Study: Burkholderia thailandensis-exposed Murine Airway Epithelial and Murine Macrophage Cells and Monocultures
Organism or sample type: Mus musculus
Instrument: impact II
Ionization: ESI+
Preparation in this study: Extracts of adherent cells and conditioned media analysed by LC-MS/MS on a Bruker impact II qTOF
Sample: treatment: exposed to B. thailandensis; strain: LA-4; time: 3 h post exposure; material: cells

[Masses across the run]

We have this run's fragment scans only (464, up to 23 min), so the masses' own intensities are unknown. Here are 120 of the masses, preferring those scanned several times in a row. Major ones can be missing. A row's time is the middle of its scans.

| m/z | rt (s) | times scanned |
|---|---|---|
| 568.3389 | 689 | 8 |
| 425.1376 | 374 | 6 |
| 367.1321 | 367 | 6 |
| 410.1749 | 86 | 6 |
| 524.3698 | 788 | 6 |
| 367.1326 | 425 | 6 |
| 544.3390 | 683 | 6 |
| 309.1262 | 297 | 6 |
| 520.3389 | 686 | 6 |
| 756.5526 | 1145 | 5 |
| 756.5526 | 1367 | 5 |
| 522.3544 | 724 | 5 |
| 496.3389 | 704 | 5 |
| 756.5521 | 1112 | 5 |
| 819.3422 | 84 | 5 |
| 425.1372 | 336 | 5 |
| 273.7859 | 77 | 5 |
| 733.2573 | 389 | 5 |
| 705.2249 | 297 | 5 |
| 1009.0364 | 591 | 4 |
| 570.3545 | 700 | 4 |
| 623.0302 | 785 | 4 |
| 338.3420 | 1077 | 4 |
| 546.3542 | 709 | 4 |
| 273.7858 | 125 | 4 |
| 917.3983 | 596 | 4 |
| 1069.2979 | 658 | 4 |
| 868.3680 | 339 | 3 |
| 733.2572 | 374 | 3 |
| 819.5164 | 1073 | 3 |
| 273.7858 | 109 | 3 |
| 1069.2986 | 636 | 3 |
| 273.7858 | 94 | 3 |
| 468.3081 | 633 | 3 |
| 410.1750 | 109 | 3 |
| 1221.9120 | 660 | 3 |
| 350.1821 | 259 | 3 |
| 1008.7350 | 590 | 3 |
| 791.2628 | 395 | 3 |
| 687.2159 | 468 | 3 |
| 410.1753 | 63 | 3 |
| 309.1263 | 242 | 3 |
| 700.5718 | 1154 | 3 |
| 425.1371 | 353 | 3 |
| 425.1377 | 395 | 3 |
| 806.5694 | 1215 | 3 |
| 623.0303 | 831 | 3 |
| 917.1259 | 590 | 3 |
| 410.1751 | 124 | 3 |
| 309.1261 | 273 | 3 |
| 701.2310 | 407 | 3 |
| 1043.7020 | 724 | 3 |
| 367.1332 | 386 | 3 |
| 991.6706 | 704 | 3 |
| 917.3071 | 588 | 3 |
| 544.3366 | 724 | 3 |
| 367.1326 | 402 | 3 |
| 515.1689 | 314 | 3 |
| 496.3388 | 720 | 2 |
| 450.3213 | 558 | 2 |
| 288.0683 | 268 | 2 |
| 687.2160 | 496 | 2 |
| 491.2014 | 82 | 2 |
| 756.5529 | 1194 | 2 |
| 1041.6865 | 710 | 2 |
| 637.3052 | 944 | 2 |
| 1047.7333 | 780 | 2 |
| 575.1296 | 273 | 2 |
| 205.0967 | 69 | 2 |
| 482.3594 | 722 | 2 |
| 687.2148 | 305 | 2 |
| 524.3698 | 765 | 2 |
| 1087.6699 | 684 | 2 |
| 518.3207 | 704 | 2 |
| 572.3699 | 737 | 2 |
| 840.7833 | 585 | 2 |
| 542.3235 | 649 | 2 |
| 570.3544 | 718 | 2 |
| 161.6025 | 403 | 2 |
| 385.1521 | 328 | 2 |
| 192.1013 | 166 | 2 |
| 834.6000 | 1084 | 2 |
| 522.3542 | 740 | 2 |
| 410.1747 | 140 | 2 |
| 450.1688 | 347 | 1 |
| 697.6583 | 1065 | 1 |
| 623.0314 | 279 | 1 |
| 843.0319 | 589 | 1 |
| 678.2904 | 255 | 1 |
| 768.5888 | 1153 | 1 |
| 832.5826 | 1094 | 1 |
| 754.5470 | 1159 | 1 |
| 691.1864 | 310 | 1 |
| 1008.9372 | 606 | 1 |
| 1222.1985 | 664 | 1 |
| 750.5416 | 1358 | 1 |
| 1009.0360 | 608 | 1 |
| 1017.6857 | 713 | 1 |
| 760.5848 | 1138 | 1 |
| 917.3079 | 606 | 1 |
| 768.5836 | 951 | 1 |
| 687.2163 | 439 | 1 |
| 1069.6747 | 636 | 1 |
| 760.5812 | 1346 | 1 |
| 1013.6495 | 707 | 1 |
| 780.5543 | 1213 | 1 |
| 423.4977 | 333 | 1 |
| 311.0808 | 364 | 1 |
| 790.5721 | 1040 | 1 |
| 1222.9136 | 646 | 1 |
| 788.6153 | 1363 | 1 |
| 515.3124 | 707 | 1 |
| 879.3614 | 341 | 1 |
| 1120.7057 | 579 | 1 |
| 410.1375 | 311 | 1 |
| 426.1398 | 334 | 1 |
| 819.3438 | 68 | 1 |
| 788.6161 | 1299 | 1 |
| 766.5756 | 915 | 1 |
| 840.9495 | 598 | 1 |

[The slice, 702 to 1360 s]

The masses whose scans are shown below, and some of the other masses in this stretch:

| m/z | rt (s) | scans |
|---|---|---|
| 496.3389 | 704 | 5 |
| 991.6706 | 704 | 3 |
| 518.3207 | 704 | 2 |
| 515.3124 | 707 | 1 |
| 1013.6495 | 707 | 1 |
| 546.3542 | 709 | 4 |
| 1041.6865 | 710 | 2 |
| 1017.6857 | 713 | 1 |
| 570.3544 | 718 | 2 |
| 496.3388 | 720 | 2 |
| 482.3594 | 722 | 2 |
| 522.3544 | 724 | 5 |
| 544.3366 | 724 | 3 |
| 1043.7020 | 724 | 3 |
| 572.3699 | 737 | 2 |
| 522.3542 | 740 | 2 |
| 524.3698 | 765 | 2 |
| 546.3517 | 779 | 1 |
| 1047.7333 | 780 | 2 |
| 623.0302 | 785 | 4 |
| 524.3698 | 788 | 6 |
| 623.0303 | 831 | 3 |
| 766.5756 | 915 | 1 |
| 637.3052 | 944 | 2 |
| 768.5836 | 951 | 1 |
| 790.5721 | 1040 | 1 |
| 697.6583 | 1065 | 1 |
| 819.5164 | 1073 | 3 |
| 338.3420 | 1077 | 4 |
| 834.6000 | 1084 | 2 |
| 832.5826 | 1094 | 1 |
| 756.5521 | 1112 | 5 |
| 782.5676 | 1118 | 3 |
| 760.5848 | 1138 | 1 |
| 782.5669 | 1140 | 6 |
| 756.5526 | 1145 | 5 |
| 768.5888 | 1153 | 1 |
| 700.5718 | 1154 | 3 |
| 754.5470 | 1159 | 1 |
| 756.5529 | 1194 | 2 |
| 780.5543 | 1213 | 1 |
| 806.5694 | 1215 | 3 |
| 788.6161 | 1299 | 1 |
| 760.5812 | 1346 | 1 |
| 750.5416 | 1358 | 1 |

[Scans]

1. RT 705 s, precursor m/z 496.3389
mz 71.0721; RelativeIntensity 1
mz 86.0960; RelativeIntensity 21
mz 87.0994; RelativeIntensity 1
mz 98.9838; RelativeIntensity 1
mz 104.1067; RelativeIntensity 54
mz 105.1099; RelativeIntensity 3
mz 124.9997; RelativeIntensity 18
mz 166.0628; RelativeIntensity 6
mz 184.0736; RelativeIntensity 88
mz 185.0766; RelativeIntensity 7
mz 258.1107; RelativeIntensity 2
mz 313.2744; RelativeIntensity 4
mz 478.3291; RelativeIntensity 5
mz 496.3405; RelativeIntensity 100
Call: lysophosphatidylcholine; LPC 16:0; C24H50NO7P; [M+H]+.
Assigned peaks: m/z 86.0960 C5H12N+; m/z 104.1067 C5H14NO+; m/z 124.9997 C2H6O4P+; m/z 166.0628 C5H13NO3P+; m/z 184.0736 C5H15NO4P+; m/z 313.2744 C19H37O3+ loss of C5H14NO4P; m/z 478.3291 C24H49NO6P+ loss of H2O; m/z 496.3405 C24H51NO7P+ (precursor)

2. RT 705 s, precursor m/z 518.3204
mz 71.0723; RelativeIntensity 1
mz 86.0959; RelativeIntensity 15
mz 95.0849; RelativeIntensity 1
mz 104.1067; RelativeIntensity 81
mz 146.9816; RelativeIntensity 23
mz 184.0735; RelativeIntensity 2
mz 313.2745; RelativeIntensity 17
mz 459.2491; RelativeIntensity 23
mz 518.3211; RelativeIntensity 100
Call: Comes out with scan 1, and together they fit one molecule, C24H50NO7P, as [M+H]+ there and [M+Na]+ here. [M+Na]+ of LPC 16:0, C24H50NO7P; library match, given at the level the spectrum supports. The spectrum gives chain length, not branching or attachment site.
Assigned peaks: m/z 86.0959 C5H12N+; m/z 95.0849 C7H11+; m/z 104.1067 C5H14NO+; m/z 146.9816 C2H5NaO4P+; m/z 459.2491 C21H41NaO7P+ loss of C3H9N; m/z 518.3211 C24H50NNaO7P+ (precursor)

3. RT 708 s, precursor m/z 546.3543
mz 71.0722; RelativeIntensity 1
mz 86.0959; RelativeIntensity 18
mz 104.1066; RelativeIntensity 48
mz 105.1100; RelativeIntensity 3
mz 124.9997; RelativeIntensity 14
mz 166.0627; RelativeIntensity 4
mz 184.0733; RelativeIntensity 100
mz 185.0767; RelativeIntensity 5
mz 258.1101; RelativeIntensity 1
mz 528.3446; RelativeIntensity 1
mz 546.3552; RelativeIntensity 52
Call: [M+H]+ of LPC 20:3, C28H52NO7P (rule-based lipid annotation).
Assigned peaks: m/z 86.0959 C5H12N+; m/z 104.1066 C5H14NO+; m/z 124.9997 C2H6O4P+; m/z 184.0733 C5H15NO4P+; m/z 546.3552 C28H53NO7P+ (precursor)

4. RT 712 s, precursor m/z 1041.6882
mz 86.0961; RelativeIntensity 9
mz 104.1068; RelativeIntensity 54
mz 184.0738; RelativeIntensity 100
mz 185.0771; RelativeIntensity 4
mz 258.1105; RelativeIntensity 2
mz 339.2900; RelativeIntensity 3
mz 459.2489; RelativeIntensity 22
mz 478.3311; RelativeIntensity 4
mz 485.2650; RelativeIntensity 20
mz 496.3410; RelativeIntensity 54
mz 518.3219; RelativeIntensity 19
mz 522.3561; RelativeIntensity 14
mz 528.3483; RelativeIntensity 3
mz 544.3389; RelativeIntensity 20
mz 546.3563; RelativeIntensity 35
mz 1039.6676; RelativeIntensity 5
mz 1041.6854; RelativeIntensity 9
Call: Fragments with one fitting formula: 104.1068 C5H14NO+, 86.0961 C5H12N+. Often a marker: 104.1068 (choline); isomers are possible. No formula scored well. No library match.

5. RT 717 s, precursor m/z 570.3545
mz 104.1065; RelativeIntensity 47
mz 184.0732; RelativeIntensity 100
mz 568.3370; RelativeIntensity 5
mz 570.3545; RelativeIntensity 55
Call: Likely the lipid LPC 22:5 (C30H52NO7P, [M+H]+). (p = 0.82).
Assigned peaks: m/z 104.1065 C5H14NO+; m/z 184.0732 C5H15NO4P+; m/z 570.3545 C30H53NO7P+ (precursor)

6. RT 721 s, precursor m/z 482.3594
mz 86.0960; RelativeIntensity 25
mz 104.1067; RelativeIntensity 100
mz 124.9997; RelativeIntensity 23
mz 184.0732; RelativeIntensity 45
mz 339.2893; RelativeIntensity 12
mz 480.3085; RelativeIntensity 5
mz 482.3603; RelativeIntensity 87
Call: Likely the lipid LPC O-16:0 (C24H52NO6P, [M+H]+). (p = 0.73).
Assigned peaks: m/z 86.0960 C5H12N+; m/z 104.1067 C5H14NO+; m/z 124.9997 C2H6O4P+; m/z 184.0732 C5H15NO4P+; m/z 339.2893 C21H39O3+; m/z 482.3603 C24H53NO6P+ (precursor)

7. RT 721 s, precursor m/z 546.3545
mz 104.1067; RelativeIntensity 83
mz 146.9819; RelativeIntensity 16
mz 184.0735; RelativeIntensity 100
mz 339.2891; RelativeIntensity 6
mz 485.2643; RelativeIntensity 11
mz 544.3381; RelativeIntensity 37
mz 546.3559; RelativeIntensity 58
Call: A weak lead: LPC 20:3, C28H52NO7P, [M+H]+. (p = 0.70).
Assigned peaks: m/z 104.1067 C5H14NO+; m/z 184.0735 C5H15NO4P+; m/z 339.2891 C21H39O3+; m/z 546.3559 C28H53NO7P+ (precursor)

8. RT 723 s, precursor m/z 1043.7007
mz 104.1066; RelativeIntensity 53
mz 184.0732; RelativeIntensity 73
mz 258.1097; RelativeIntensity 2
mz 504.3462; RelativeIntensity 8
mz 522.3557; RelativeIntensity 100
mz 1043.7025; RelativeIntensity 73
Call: The ion is C52H105N2O14P2+. (p = 0.99). Likely class: Glycerophospholipids.
Assigned peaks: m/z 104.1066 C5H14NO+; m/z 184.0732 C5H15NO4P+; m/z 504.3462 C33H46NO3+; m/z 1043.7025 C52H105N2O14P2+ (precursor)

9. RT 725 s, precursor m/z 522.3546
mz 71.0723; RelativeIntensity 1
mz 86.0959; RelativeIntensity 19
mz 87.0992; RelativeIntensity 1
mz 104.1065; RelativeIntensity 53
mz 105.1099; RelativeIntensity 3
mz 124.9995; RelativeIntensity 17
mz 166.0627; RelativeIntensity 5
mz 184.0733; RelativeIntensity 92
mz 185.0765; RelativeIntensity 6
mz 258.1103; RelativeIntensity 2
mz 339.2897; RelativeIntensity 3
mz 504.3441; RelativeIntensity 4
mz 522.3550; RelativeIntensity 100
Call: LPC 18:1, C26H52NO7P, [M+H]+; lysophosphatidylcholine by its class-specific fragments. The chain is known only by its carbons and double bonds.
Assigned peaks: m/z 86.0959 C5H12N+; m/z 104.1065 C5H14NO+; m/z 124.9995 C2H6O4P+; m/z 166.0627 C5H13NO3P+; m/z 184.0733 C5H15NO4P+; m/z 522.3550 C26H53NO7P+ (precursor)

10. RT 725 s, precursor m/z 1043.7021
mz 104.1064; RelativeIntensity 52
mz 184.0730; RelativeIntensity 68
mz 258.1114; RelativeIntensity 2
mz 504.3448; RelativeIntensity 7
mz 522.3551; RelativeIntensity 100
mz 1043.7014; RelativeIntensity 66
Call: Comes out with scan 9, and together they fit one molecule, C26H52NO7P, as [M+H]+ there and [2M+H]+ here. So this ion is probably C52H105N2O14P2+.
Assigned peaks: m/z 104.1064 C5H14NO+; m/z 184.0730 C5H15NO4P+; m/z 1043.7014 C52H105N2O14P2+ (precursor)

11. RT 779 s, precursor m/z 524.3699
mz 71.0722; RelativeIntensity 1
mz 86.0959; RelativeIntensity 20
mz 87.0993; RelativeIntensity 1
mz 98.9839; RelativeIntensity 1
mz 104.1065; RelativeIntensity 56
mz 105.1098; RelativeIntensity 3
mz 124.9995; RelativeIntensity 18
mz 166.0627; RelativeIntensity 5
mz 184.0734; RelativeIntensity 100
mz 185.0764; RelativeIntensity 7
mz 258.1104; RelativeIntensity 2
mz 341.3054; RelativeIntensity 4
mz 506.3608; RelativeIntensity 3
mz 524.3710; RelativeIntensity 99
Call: [M+H]+ of LPC 18:0, C26H54NO7P (rule-based lipid annotation).
Assigned peaks: m/z 86.0959 C5H12N+; m/z 104.1065 C5H14NO+; m/z 124.9995 C2H6O4P+; m/z 166.0627 C5H13NO3P+; m/z 184.0734 C5H15NO4P+; m/z 524.3710 C26H55NO7P+ (precursor)

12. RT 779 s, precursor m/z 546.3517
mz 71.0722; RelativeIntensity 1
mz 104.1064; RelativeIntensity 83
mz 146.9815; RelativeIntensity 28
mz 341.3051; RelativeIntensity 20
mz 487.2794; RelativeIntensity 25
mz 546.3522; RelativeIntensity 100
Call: A weak lead: LPC 18:0, C26H54NO7P, [M+Na]+. (p = 0.62).
Assigned peaks: m/z 104.1064 C5H14NO+; m/z 146.9815 C2H5NaO4P+; m/z 341.3051 C21H41O3+; m/z 487.2794 C23H45NaO7P+ loss of C3H9N; m/z 546.3522 C26H54NNaO7P+ (precursor)

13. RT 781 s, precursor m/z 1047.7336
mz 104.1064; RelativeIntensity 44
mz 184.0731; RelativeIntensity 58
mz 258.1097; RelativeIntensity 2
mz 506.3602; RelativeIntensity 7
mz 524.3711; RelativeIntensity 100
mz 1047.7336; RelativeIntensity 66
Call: Appears at about the same time as scan 12, and together they fit one molecule, C26H54NO7P, as [M+Na]+ there and [2M+H]+ here. That would make the ion C52H109N2O14P2+.
Assigned peaks: m/z 104.1064 C5H14NO+; m/z 184.0731 C5H15NO4P+; m/z 1047.7336 C52H109N2O14P2+ (precursor)

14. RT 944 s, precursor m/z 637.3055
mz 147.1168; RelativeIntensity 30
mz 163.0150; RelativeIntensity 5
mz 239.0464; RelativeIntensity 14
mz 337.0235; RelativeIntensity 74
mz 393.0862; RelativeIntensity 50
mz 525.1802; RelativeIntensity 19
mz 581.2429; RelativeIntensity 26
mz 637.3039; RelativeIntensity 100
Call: [M+H]+ of C33H50O8P2; best candidate, uncertain: CC(C)(C)c1ccc(OP2(=O)OCC3(CO2)COP(=O)(Oc2ccc(C(C)(C)C)cc2C(C)(C)C)OC3)c(C(C)(C)C)c1. (p = 0.63).
Ranked candidates for C33H50O8P2 [M+H]+: 0.63 CC(C)(C)c1ccc(OP2(=O)OCC3(CO2)COP(=O)(Oc2ccc(C(C)(C)C)cc2C(C)(C)C)OC3)c(C(C)(C)C)c1; 0.37 none of these
Assigned peaks: m/z 147.1168 C11H15+; m/z 163.0150 C5H8O4P+; m/z 239.0464 C11H12O4P+; m/z 337.0235 C11H15O8P2+; m/z 393.0862 C15H23O8P2+; m/z 525.1802 C25H35O8P2+ loss of C8H16; m/z 581.2429 C29H43O8P2+ loss of C4H8; m/z 637.3039 C33H51O8P2+ (precursor)

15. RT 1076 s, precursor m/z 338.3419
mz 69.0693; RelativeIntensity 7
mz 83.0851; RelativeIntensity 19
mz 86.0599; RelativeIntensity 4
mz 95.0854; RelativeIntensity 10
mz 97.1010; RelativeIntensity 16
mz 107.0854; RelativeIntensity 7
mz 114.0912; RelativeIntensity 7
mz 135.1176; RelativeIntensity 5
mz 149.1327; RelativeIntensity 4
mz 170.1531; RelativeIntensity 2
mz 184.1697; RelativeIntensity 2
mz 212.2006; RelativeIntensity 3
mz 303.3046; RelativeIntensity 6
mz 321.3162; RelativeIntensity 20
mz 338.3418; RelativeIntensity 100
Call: A weak lead: FA 22:1 amide, C22H43NO, [M+H]+. (p = 0.54).
Assigned peaks: m/z 69.0693 C5H9+; m/z 83.0851 C6H11+; m/z 86.0599 C4H8NO+; m/z 95.0854 C7H11+; m/z 97.1010 C7H13+; m/z 107.0854 C8H11+; m/z 114.0912 C6H12NO+; m/z 149.1327 C11H17+; m/z 170.1531 C10H20NO+ loss of C12H24; m/z 184.1697 C11H22NO+ loss of C11H22; m/z 212.2006 C13H26NO+ loss of C9H18; m/z 303.3046 C22H39+ loss of H2O + NH3; m/z 338.3418 C22H44NO+ (precursor)

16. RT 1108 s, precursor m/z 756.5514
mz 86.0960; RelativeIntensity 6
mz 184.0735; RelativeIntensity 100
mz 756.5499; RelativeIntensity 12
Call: Ion C42H79NO8P+, likely [M+H]+ of C42H78NO8P; structure open. (p = 0.89).
Assigned peaks: m/z 86.0960 C5H12N+; m/z 184.0735 C5H15NO4P+; m/z 756.5499 C42H79NO8P+ (precursor)

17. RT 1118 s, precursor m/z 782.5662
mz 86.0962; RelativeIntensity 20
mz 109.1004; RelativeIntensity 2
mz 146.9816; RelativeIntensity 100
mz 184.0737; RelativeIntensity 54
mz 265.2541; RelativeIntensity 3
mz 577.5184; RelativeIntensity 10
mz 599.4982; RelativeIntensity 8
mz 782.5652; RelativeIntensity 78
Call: Ion C42H82NNaO8P+, likely [M+Na]+ of C42H82NO8P; structure open. (p = 0.72). Likely class: Glycerophospholipids.
Assigned peaks: m/z 86.0962 C5H12N+; m/z 146.9816 C2H5NaO4P+; m/z 577.5184 C37H69O4+; m/z 599.4982 C37H68NaO4+ loss of C5H14NO4P; m/z 782.5652 C42H82NNaO8P+ (precursor)

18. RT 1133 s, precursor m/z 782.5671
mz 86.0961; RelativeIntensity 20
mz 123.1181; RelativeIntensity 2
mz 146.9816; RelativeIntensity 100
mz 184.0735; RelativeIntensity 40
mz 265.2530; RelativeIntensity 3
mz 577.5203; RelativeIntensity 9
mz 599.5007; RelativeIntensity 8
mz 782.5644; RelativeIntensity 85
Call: Likely the lipid PC 34:1 (C42H82NO8P, [M+Na]+). (p = 0.90).
Assigned peaks: m/z 86.0961 C5H12N+; m/z 146.9816 C2H5NaO4P+; m/z 782.5644 C42H82NNaO8P+ (precursor)

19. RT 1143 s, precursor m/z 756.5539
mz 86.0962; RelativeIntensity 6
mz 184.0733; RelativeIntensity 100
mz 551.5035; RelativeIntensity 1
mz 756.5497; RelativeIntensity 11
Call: Ion C42H79NO8P+, likely [M+H]+ of C42H78NO8P; structure open. (p = 0.95). Likely class: Glycerophospholipids.
Assigned peaks: m/z 86.0962 C5H12N+; m/z 184.0733 C5H15NO4P+; m/z 756.5497 C42H79NO8P+ (precursor)

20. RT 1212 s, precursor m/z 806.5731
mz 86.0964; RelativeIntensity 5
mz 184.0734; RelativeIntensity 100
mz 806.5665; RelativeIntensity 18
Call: Best ion formula, uncertain: C46H81NO8P+. (p = 0.68).
Assigned peaks: m/z 86.0964 C5H12N+; m/z 184.0734 C5H15NO4P+; m/z 806.5665 C46H81NO8P+ (precursor)

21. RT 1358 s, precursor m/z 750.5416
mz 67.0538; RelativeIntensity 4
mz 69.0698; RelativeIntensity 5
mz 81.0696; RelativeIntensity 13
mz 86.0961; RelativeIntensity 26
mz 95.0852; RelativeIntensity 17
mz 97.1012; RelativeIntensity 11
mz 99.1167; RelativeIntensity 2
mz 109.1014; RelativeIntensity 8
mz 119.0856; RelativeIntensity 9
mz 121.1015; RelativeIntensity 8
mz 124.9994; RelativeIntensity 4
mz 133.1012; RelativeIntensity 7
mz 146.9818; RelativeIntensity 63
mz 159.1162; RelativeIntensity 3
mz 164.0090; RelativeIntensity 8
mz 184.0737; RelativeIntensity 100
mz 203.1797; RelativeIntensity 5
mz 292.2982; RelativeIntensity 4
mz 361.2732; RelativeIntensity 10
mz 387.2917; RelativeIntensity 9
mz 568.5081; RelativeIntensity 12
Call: The ion is C43H77NO7P+. This scan alone may not settle the call. (p = 0.94).
Assigned peaks: m/z 69.0698 C5H9+; m/z 81.0696 C6H9+; m/z 86.0961 C5H12N+; m/z 95.0852 C7H11+; m/z 97.1012 C7H13+; m/z 109.1014 C8H13+; m/z 119.0856 C9H11+; m/z 121.1015 C9H13+; m/z 133.1012 C10H13+; m/z 184.0737 C5H15NO4P+; m/z 203.1797 C15H23+; m/z 361.2732 C23H37O3+; m/z 568.5081 C38H66NO2+ loss of C5H11O5P

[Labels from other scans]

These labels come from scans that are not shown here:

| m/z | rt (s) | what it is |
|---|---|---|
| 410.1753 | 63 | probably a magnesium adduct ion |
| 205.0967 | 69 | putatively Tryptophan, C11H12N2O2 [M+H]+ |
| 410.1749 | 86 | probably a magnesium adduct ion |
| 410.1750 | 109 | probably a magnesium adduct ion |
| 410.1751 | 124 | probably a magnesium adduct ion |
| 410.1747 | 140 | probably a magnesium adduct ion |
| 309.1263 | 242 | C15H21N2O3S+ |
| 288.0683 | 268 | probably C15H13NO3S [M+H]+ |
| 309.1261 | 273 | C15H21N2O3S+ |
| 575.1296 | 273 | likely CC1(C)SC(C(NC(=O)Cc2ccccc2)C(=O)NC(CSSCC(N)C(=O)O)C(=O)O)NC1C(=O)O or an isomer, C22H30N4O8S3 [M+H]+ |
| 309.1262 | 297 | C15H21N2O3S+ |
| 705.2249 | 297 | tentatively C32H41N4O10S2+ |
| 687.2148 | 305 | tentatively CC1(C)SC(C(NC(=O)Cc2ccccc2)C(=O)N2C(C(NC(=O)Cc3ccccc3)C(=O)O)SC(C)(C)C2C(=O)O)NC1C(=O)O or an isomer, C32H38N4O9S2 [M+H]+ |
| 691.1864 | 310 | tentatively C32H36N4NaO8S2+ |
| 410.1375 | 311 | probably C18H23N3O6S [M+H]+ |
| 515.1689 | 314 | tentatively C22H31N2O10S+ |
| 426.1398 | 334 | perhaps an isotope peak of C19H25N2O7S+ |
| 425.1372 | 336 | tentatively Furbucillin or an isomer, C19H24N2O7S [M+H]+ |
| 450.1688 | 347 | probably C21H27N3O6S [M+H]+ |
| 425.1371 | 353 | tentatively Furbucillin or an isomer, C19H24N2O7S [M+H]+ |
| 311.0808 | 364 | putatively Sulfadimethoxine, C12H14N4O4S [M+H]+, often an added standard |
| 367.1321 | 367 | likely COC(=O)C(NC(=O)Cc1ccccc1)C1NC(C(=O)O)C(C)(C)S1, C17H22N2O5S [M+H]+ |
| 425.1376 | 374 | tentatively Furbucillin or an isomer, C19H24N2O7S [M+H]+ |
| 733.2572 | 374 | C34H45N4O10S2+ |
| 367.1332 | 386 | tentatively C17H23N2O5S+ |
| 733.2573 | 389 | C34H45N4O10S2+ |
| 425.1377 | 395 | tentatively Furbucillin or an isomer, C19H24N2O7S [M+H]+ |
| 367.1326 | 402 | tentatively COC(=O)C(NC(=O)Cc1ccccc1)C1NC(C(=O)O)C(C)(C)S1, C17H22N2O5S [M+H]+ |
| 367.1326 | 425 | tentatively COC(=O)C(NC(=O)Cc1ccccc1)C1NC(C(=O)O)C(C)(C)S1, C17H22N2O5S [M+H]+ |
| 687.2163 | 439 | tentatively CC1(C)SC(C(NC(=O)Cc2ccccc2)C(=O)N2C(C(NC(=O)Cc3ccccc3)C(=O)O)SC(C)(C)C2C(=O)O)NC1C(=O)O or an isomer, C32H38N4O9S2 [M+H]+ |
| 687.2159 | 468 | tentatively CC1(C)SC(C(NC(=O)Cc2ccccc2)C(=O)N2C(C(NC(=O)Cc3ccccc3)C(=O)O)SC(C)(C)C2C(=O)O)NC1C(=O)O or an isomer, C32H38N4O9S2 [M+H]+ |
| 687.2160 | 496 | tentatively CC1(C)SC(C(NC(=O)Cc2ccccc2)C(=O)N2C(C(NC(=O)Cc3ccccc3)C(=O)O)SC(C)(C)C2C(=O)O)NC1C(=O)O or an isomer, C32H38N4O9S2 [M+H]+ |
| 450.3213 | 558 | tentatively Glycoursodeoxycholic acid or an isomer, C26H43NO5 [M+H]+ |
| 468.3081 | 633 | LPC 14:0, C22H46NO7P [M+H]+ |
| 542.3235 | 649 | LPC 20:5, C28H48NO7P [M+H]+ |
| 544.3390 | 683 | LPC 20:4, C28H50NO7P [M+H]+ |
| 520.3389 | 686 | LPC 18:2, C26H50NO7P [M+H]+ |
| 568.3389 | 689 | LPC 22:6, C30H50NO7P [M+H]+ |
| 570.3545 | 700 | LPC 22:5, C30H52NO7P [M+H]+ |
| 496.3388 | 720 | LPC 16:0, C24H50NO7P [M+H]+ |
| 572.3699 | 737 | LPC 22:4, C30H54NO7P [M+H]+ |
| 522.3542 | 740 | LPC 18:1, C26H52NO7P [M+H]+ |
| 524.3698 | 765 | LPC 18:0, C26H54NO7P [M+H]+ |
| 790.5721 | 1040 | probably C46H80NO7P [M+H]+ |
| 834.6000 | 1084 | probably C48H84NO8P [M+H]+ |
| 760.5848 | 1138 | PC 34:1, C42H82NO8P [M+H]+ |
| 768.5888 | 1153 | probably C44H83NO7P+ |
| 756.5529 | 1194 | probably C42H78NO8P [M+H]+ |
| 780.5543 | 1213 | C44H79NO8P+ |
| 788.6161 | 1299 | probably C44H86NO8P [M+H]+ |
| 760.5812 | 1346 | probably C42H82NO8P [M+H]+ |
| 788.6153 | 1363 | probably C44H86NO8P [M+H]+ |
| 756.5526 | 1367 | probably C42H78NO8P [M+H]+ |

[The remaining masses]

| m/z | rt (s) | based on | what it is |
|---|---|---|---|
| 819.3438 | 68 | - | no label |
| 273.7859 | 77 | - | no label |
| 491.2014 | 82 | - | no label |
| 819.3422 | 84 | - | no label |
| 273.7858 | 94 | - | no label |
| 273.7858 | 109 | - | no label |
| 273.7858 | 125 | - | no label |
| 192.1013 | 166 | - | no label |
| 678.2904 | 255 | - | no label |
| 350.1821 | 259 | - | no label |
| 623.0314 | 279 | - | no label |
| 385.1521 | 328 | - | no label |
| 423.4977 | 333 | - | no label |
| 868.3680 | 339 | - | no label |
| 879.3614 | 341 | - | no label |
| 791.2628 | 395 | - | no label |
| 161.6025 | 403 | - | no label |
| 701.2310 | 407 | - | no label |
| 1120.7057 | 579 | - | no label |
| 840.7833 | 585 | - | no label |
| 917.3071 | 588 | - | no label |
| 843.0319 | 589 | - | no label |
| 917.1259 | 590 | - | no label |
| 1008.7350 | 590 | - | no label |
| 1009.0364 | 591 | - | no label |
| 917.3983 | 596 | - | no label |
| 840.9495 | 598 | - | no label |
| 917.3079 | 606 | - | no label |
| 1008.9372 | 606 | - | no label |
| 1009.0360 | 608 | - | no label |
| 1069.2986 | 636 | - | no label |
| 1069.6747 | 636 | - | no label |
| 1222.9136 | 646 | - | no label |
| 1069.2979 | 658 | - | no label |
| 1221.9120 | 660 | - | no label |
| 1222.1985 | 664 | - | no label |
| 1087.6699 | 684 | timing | probably [2M+H]+ of the molecule that gives 544.3390 (LPC 20:4) |
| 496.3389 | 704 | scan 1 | LPC 16:0, C24H50NO7P [M+H]+ |
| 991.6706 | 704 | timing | probably [2M+H]+ of the molecule that gives 496.3389 (LPC 16:0) |
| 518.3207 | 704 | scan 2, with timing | probably [M+Na]+ of the molecule that gives 496.3389 (LPC 16:0) |
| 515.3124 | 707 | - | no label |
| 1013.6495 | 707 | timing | probably [2M+Na]+ of the molecule that gives 496.3389 (LPC 16:0) |
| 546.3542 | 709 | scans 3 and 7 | LPC 20:3, C28H52NO7P [M+H]+ |
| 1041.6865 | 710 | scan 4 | no label |
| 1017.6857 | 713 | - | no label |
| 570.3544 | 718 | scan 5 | likely LPC 22:5, C30H52NO7P [M+H]+ |
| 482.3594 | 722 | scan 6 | likely LPC O-16:0, C24H52NO6P [M+H]+ |
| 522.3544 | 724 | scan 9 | LPC 18:1, C26H52NO7P [M+H]+ |
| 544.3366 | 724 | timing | probably [M+Na]+ of the molecule that gives 522.3544 (LPC 18:1) |
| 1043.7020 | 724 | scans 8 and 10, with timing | probably [2M+H]+ of the molecule that gives 522.3544 (LPC 18:1) |
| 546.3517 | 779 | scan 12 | tentatively LPC 18:0, C26H54NO7P [M+Na]+ |
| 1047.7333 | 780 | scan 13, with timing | probably [2M+H]+ of the molecule that gives 546.3517 (tentatively LPC 18:0) |
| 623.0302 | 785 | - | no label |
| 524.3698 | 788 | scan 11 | LPC 18:0, C26H54NO7P [M+H]+ |
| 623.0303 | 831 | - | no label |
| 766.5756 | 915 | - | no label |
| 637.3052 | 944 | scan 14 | tentatively CC(C)(C)c1ccc(OP2(=O)OCC3(CO2)COP(=O)(Oc2ccc(C(C)(C)C)cc2C(C)(C)C)OC3)c(C(C)(C)C)c1, C33H50O8P2 [M+H]+, usually a lab contaminant |
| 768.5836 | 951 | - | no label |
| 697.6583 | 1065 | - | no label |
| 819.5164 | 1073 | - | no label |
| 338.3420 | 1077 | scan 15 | tentatively FA 22:1 amide, C22H43NO [M+H]+, usually a lab contaminant |
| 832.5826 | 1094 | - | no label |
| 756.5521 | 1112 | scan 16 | probably C42H78NO8P [M+H]+ |
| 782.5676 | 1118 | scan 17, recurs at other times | probably C42H82NO8P [M+Na]+ (perhaps background, or a peak's tail) |
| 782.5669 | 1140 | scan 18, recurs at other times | likely PC 34:1, C42H82NO8P [M+Na]+ (perhaps background, or a peak's tail) |
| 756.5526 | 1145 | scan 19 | probably C42H78NO8P [M+H]+ |
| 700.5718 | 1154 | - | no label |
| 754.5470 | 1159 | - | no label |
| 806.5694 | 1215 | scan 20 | tentatively C46H81NO8P+ |
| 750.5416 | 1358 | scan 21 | probably C43H77NO7P+ |

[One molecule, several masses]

- At 683 s, 2 masses probably come from one molecule, LPC 20:4 (C28H50NO7P): 544.3390 [M+H]+ and 1087.6699 [2M+H]+.
- At 704 s, 4 masses probably come from one molecule, LPC 16:0 (C24H50NO7P): 496.3389 [M+H]+, 518.3207 [M+Na]+, 991.6706 [2M+H]+ and 1013.6495 [2M+Na]+.
- At 724 s, 3 masses probably come from one molecule, LPC 18:1 (C26H52NO7P): 522.3544 [M+H]+, 544.3366 [M+Na]+ and 1043.7020 [2M+H]+.
- At 779 s, 2 masses probably come from one molecule, tentatively LPC 18:0 (C26H54NO7P): 546.3517 [M+Na]+ and 1047.7333 [2M+H]+.